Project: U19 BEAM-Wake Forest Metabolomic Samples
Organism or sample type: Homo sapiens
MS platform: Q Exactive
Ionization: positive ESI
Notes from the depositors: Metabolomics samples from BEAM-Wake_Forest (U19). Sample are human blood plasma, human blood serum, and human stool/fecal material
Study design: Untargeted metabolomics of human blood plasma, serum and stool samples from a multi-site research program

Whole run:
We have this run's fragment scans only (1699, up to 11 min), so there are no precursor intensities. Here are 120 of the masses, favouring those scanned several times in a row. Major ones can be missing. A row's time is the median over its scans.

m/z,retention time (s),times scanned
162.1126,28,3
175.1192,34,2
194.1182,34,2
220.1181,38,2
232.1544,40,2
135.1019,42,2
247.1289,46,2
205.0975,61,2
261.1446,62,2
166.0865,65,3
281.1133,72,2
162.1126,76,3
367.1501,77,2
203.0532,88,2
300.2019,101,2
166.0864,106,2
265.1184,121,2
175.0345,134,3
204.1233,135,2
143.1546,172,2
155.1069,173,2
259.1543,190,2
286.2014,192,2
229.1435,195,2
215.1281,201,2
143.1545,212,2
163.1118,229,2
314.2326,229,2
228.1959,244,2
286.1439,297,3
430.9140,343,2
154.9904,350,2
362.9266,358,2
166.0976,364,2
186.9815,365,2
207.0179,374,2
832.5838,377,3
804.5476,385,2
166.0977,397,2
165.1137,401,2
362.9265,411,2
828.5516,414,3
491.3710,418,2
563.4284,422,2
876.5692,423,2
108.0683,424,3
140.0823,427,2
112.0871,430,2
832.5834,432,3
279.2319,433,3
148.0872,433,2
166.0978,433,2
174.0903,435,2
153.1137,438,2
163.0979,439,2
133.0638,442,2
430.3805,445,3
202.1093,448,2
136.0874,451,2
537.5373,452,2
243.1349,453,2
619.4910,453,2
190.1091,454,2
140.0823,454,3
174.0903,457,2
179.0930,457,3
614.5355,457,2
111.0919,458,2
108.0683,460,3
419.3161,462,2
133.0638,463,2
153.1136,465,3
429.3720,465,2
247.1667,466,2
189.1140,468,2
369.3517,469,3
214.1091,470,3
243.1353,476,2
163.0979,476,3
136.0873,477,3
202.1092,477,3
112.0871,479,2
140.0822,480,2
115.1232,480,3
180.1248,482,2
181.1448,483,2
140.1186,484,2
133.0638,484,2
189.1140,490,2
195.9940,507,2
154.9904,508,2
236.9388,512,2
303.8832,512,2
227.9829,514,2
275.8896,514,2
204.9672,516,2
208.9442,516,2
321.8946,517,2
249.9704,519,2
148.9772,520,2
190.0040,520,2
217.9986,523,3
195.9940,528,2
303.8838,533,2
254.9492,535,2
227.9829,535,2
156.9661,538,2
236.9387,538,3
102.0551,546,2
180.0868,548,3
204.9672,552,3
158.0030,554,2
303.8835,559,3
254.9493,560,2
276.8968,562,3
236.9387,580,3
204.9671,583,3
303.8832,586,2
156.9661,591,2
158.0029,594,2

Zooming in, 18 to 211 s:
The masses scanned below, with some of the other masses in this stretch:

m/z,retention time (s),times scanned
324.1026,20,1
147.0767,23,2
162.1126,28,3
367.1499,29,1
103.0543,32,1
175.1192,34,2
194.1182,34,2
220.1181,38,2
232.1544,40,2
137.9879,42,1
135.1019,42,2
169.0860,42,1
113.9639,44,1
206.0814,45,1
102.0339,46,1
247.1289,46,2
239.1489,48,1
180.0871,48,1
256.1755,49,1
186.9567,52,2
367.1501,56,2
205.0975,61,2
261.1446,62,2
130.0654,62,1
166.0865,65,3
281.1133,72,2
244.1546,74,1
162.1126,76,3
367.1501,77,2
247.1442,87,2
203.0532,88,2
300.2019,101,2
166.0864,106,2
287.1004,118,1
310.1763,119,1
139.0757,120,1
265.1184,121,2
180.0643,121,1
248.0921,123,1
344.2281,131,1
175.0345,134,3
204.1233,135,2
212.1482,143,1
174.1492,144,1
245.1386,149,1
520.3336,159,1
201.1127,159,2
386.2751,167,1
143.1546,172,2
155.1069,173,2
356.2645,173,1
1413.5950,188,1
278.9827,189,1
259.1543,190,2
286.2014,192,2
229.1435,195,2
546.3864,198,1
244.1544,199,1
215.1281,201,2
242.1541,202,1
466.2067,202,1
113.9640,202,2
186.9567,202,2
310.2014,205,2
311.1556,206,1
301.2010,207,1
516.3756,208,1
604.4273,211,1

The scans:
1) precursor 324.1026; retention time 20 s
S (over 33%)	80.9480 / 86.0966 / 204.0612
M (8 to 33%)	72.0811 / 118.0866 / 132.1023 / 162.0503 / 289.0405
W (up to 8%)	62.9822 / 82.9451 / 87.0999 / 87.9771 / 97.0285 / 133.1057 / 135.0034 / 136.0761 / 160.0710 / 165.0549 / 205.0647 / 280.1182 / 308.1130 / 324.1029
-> Mass differences fit C6H10O5 to 162.0503. Small ions: 136.0761 C8H10NO+, 132.1023 C6H14NO2+, 118.0866 C5H12NO2+, 86.0966 C5H12N+, 72.0811 C4H10N+. Often a marker: 86.0966 (leucine or isoleucine immonium); isomers are possible.

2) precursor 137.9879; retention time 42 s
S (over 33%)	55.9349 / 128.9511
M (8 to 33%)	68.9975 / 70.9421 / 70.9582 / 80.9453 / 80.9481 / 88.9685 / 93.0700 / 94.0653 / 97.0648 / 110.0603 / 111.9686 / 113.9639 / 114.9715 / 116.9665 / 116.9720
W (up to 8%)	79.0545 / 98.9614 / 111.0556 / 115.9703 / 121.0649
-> Reads as inorganic or metal-containing ion. Estimated probability 0.80.

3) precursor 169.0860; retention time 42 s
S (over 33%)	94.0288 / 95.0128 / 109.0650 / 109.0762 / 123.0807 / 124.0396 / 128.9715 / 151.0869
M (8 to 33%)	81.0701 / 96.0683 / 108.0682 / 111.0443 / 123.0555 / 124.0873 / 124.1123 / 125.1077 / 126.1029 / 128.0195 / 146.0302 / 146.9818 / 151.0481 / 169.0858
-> Mass differences fit CH2O2 to 123.0807, C2H4O2 to 109.0650. Small ions: 124.0873 C6H10N3+, 124.0396 C6H6NO2+, 123.0807 C8H11O+, 123.0555 C6H7N2O+, 111.0443 C6H7O2+, 109.0762 C6H9N2+, 109.0650 C7H9O+, 95.0128 C5H3O2+, 94.0288 C5H4NO+, 81.0701 C6H9+.

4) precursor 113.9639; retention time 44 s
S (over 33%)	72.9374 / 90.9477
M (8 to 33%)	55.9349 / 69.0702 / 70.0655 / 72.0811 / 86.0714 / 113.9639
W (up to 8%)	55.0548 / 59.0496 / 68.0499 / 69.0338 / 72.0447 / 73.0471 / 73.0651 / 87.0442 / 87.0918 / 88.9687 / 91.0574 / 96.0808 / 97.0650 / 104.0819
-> Likely iron adduct ion: FeC2H4NO+. Estimated probability 0.97.

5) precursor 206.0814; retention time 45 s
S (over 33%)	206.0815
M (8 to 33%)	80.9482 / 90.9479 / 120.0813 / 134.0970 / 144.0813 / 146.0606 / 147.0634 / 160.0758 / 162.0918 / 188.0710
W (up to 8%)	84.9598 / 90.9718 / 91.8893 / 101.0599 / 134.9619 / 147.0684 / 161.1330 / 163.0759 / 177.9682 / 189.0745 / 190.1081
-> C11H12NO3+; most likely C11H11NO3 as [M+H]+. No structure assigned. Estimated probability 0.78.
Annotated peaks: m/z 101.0599 C5H9O2+; m/z 120.0813 C8H10N+ (C3H2O3 lost); m/z 134.0970 C9H12N+ (C2O3 lost); m/z 144.0813 C10H10N+ (CH2O3 lost); m/z 146.0606 C9H8NO+ (C2H4O2 lost); m/z 147.0684 C9H9NO+•; m/z 160.0758 C10H10NO+ (CH2O2 lost); m/z 162.0918 C10H12NO+ (CO2 lost); m/z 163.0759 C10H11O2+ (HNCO lost); m/z 188.0710 C11H10NO2+ (H2O lost); m/z 206.0815 C11H12NO3+ (precursor)
Candidates for C11H11NO3 [M+H]+, with the chance of each: 5-hydroxy-2,6-dimethyl-1H-indole-3-carboxylic acid, Cc1cc2[nH]c(C)c(C(=O)O)c2cc1O 0.14; other 0.86

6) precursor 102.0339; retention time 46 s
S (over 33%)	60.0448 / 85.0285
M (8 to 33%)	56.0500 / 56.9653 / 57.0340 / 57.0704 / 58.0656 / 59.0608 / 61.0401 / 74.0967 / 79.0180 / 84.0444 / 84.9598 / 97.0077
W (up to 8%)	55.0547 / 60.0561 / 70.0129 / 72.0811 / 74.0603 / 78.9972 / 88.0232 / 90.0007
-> No annotation.

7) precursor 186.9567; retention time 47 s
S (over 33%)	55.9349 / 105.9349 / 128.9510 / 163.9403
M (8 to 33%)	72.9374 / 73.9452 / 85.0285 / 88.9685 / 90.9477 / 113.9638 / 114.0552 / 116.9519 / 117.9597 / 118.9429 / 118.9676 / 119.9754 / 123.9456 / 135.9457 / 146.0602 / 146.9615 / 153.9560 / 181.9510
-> Reads as inorganic or metal-containing ion. Estimated probability 0.80.

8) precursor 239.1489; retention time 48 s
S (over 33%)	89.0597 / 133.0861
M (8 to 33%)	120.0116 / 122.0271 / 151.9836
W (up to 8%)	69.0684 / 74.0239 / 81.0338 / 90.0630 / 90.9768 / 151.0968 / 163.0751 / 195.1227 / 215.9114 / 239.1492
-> C10H23O6+; most likely C10H22O6 as [M+H]+. No structure assigned. Estimated probability 0.78.
Annotated peaks: m/z 89.0597 C4H9O2+; m/z 133.0861 C6H13O3+; m/z 239.1492 C10H23O6+ (precursor)
Candidates for C10H22O6 [M+H]+, with the chance of each: pentaethylene glycol, OCCOCCOCCOCCOCCO 0.44; other 0.56

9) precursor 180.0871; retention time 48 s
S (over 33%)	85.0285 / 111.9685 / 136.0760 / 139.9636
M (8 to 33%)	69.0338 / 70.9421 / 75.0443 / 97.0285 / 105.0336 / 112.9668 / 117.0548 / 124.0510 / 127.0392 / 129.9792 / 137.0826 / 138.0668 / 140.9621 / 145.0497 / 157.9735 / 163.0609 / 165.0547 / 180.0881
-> Ion formula probably C6H14NO5+. Some main peaks are unassigned, so the spectrum may be mixed.

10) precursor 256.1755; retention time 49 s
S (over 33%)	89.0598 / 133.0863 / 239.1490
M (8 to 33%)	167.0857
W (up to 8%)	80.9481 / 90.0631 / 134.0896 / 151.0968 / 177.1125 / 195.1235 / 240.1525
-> Appears at about the same time as scan 8, and together they fit one molecule, C10H22O6, as [M+H]+ there and [M+NH4]+ here. Best structure, with high confidence: pentaethylene glycol, OCCOCCOCCOCCOCCO (C10H22O6, [M+NH4]+). Estimated probability 0.90. Class: Organooxygen compounds.
Annotated peaks: m/z 89.0598 C4H9O2+ from *CCOCCO; m/z 133.0863 C6H13O3+ from *CCOCCOCCO; m/z 151.0968 C6H15O4+ from *OCCOCCOCCO; m/z 177.1125 C8H17O4+ from *CCOCCOCCOCCO; m/z 239.1490 C10H23O6+ (NH3 lost)
Candidates for C10H22O6 [M+NH4]+, with the chance of each: pentaethylene glycol, OCCOCCOCCOCCOCCO 0.90; other 0.10

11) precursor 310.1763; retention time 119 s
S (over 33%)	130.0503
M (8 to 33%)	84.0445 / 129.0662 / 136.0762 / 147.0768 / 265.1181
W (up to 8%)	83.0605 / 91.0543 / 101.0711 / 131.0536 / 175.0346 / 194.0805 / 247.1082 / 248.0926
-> Ion formula probably C15H24N3O4+. Estimated probability 0.89. Class: Carboxylic acids and derivatives.
Annotated peaks: m/z 84.0445 C4H6NO+; m/z 91.0543 C7H7+; m/z 129.0662 C5H9N2O2+; m/z 130.0503 C5H8NO3+; m/z 136.0762 C8H10NO+; m/z 147.0768 C5H11N2O3+; m/z 194.0805 C10H12NO3+; m/z 247.1082 C13H15N2O3+; m/z 265.1181 C13H17N2O4+ (C2H7N lost)

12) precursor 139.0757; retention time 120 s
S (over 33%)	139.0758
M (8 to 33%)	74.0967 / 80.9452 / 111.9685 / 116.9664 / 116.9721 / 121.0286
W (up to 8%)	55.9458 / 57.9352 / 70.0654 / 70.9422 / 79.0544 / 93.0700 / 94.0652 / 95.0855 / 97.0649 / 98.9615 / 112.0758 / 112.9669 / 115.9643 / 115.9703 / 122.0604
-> Mass differences fit C2H2O to 97.0649, CO2 to 95.0855, CH2O2 to 93.0700, C2H4O2 to 79.0544. Small ions: 97.0649 C6H9O+, 95.0855 C7H11+, 94.0652 C6H8N+, 93.0700 C7H9+, 79.0544 C6H7+, 74.0967 C4H12N+, 70.0654 C4H8N+.

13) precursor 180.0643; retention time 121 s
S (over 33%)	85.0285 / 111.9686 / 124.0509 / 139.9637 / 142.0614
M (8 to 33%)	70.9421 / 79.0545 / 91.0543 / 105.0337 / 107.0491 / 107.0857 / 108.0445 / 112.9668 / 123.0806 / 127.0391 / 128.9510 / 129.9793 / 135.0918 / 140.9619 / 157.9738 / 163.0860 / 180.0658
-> Small ions: 127.0391 C6H7O3+, 124.0509 C5H6N3O+, 108.0445 C6H6NO+, 107.0491 C7H7O+, 91.0543 C7H7+, 85.0285 C4H5O2+, 79.0545 C6H7+.

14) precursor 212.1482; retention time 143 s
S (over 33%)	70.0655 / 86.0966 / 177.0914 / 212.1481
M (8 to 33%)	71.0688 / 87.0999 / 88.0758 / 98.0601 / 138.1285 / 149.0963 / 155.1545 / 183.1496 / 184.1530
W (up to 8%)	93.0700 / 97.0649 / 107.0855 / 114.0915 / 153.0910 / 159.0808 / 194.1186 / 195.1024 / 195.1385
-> C11H19N2O2+; most likely C11H18N2O2 as [M+H]+. No structure assigned. What was isolated is the M+1 isotope of that ion. Estimated probability 0.80.

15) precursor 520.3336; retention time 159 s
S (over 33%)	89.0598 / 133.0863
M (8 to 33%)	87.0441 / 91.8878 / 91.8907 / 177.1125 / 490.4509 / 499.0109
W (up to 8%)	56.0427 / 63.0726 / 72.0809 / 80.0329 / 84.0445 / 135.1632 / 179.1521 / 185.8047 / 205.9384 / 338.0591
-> [M+NH4]+ of C22H46O12; best candidate, uncertain: undecaethylene glycol, OCCOCCOCCOCCOCCOCCOCCOCCOCCOCCOCCO. This scan alone may not settle the call. Estimated probability 0.53.
Annotated peaks: m/z 87.0441 C4H7O2+; m/z 89.0598 C4H9O2+; m/z 133.0863 C6H13O3+; m/z 177.1125 C8H17O4+
Candidates for C22H46O12 [M+NH4]+, with the chance of each: undecaethylene glycol, OCCOCCOCCOCCOCCOCCOCCOCCOCCOCCOCCO 0.53; other 0.47

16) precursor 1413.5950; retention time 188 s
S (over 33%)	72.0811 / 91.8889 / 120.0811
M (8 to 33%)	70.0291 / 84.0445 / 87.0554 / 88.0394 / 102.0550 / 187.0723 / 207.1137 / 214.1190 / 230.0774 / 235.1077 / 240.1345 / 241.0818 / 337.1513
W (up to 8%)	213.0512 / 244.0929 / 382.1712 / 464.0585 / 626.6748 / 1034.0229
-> Small ions: 120.0811 C8H10N+, 102.0550 C4H8NO2+, 88.0394 C3H6NO2+, 87.0554 C3H7N2O+, 84.0445 C4H6NO+, 72.0811 C4H10N+, 70.0291 C3H4NO+. Often a marker: 120.0811 (phenylalanine immonium); isomers are possible.

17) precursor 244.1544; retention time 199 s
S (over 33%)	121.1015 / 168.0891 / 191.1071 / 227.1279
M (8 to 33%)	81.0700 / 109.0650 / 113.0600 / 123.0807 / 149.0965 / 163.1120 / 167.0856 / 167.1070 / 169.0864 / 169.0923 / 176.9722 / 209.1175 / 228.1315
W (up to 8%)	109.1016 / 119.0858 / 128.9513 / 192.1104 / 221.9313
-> C12H22NO4+; most likely C12H18O4 as [M+NH4]+. No structure assigned. Estimated probability 0.94.
Annotated peaks: m/z 81.0700 C6H9+; m/z 109.0650 C7H9O+; m/z 109.1016 C8H13+; m/z 113.0600 C6H9O2+; m/z 119.0858 C9H11+; m/z 121.1015 C9H13+; m/z 123.0807 C8H11O+; m/z 149.0965 C10H13O+; m/z 163.1120 C11H15O+; m/z 167.1070 C10H15O2+ (C2H7NO2 lost); m/z 169.0864 C9H13O3+ (C3H9NO lost); m/z 191.1071 C12H15O2+ (2 H2O + NH3 lost); m/z 209.1175 C12H17O3+ (H2O + NH3 lost); m/z 227.1279 C12H19O4+ (NH3 lost)

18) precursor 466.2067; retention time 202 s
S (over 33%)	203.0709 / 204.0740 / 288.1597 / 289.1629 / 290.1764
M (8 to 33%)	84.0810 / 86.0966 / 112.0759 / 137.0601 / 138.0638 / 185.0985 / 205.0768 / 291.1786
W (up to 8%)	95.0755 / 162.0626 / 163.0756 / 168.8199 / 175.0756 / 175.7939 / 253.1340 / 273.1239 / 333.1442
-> Composition C23H32NO9+; not identified further. This scan alone may not settle the call.

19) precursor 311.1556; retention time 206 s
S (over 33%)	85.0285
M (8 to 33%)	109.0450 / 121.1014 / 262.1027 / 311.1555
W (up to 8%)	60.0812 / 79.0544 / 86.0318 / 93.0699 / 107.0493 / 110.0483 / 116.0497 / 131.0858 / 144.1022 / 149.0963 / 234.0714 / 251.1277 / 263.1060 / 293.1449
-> Composition C19H20FN2O+; not identified further. Some main peaks are unassigned, so the spectrum may be mixed.

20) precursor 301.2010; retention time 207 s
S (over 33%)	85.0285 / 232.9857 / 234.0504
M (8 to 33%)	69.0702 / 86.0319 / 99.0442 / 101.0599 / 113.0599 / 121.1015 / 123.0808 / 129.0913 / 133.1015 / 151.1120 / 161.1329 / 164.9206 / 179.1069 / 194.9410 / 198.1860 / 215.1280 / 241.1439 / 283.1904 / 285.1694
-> Ion formula probably C16H29O5+. Estimated probability 0.69.
Annotated peaks: m/z 69.0702 C5H9+; m/z 85.0285 C4H5O2+; m/z 99.0442 C5H7O2+; m/z 101.0599 C5H9O2+; m/z 113.0599 C6H9O2+; m/z 121.1015 C9H13+; m/z 123.0808 C8H11O+; m/z 129.0913 C7H13O2+; m/z 133.1015 C10H13+; m/z 151.1120 C10H15O+; m/z 161.1329 C12H17+; m/z 215.1280 C11H19O4+ (C5H10O lost); m/z 241.1439 C13H21O4+ (C3H8O lost); m/z 283.1904 C16H27O4+ (H2O lost); m/z 285.1694 C15H25O5+ (CH4 lost)

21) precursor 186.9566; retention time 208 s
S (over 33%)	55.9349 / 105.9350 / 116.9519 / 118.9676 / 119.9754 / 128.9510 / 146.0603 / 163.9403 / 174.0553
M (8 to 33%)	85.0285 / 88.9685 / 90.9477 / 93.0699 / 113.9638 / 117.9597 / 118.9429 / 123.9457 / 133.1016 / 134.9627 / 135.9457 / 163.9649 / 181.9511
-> Reads as inorganic or metal-containing ion. Estimated probability 0.80.

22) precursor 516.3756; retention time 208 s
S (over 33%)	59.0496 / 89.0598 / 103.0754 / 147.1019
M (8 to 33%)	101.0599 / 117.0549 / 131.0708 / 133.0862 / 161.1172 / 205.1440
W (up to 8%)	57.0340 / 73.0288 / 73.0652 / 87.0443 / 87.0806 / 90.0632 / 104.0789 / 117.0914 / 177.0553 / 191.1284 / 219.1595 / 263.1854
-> Ion formula probably C24H54NO10+. This scan alone may not settle the call. Estimated probability 0.61.
Annotated peaks: m/z 57.0340 C3H5O+; m/z 59.0496 C3H7O+; m/z 73.0288 C3H5O2+; m/z 87.0443 C4H7O2+; m/z 87.0806 C5H11O+; m/z 89.0598 C4H9O2+; m/z 101.0599 C5H9O2+; m/z 103.0754 C5H11O2+; m/z 117.0549 C5H9O3+; m/z 117.0914 C6H13O2+; m/z 131.0708 C6H11O3+; m/z 133.0862 C6H13O3+; m/z 147.1019 C7H15O3+; m/z 161.1172 C8H17O3+; m/z 177.0553 C10H9O3+; m/z 205.1440 C10H21O4+

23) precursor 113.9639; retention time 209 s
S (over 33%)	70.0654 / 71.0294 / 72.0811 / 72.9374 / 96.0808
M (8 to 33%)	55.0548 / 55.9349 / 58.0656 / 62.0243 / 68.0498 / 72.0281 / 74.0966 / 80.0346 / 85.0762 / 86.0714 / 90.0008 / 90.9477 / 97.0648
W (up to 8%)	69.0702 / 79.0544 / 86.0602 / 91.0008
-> Likely iron adduct ion: FeC2H4NO+. This scan alone may not settle the call. Estimated probability 0.95.

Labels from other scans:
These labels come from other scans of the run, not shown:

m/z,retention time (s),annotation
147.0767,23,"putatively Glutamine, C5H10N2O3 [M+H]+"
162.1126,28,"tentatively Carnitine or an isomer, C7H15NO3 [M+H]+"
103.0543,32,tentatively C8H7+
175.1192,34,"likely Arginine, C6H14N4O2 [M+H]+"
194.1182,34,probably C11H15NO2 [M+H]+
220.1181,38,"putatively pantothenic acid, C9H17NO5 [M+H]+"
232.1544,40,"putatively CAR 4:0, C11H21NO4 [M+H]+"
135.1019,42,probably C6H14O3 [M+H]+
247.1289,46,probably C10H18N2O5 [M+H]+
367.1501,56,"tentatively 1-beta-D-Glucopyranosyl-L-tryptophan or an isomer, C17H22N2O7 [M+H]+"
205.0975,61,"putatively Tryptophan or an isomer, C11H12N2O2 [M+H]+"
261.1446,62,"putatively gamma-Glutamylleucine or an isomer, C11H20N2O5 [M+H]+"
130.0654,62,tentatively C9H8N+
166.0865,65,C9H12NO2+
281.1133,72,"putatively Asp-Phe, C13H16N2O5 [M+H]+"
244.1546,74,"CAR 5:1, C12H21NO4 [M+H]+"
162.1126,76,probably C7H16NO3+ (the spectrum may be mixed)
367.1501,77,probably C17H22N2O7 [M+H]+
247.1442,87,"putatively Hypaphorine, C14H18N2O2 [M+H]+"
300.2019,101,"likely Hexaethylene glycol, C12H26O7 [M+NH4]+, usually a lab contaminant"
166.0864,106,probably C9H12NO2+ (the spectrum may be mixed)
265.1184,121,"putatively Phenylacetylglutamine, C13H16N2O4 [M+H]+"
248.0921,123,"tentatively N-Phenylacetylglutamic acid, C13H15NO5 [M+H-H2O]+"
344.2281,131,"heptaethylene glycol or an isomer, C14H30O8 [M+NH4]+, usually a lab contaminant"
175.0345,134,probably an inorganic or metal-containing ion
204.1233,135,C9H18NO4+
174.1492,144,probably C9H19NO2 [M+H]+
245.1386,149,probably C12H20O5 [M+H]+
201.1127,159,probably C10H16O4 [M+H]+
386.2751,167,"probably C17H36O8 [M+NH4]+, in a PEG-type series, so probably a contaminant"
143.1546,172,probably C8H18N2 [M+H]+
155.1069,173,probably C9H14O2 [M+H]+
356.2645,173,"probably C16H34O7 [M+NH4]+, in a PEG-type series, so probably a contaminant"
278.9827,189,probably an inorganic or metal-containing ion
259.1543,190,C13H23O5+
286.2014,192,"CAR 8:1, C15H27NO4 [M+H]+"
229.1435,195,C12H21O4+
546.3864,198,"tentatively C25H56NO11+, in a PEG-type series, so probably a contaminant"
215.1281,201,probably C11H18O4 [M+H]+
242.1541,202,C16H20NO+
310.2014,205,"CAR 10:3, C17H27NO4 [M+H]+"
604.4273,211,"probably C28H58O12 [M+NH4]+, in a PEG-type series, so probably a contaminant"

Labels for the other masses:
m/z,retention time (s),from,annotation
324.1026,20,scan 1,unlabelled
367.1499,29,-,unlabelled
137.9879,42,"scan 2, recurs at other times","probably an inorganic or metal-containing ion (perhaps background, or a peak's tail)"
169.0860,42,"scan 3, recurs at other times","unlabelled (perhaps background, or a peak's tail)"
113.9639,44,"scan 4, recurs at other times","probably an iron adduct ion (perhaps background, or a peak's tail)"
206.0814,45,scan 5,probably C11H11NO3 [M+H]+
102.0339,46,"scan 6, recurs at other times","unlabelled (perhaps background, or a peak's tail)"
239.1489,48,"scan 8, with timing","probably [M+H]+ of the molecule that gives 256.1755 (pentaethylene glycol), usually a lab contaminant"
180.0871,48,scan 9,tentatively C6H14NO5+ (the spectrum may be mixed)
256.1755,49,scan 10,"pentaethylene glycol, C10H22O6 [M+NH4]+, usually a lab contaminant"
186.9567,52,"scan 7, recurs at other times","probably an inorganic or metal-containing ion (perhaps background, or a peak's tail)"
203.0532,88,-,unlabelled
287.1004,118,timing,probably [M+Na]+ of the molecule that gives 265.1184 (putatively Phenylacetylglutamine)
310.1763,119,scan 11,tentatively C15H24N3O4+
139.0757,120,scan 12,unlabelled
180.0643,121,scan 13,unlabelled
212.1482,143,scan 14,perhaps an isotope peak of C11H19N2O2+
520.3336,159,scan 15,"tentatively undecaethylene glycol, C22H46O12 [M+NH4]+, usually a lab contaminant"
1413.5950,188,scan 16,unlabelled
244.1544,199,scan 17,probably C12H18O4 [M+NH4]+
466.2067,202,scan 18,probably C23H32NO9+
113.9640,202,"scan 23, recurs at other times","probably an iron adduct ion (perhaps background, or a peak's tail)"
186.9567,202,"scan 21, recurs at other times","probably an inorganic or metal-containing ion (perhaps background, or a peak's tail)"
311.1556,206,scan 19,probably C19H20FN2O+ (the spectrum may be mixed)
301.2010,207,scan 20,tentatively C16H29O5+
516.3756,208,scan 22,"tentatively C24H54NO10+, in a PEG-type series, so probably a contaminant"

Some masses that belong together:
- At 49 s, 2 masses probably come from one molecule, pentaethylene glycol (C10H22O6), usually a lab contaminant: 256.1755 [M+NH4]+ and 239.1489 [M+H]+.
- At 121 s, 2 masses probably come from one molecule, putatively Phenylacetylglutamine (C13H16N2O4): 265.1184 [M+H]+ and 287.1004 [M+Na]+.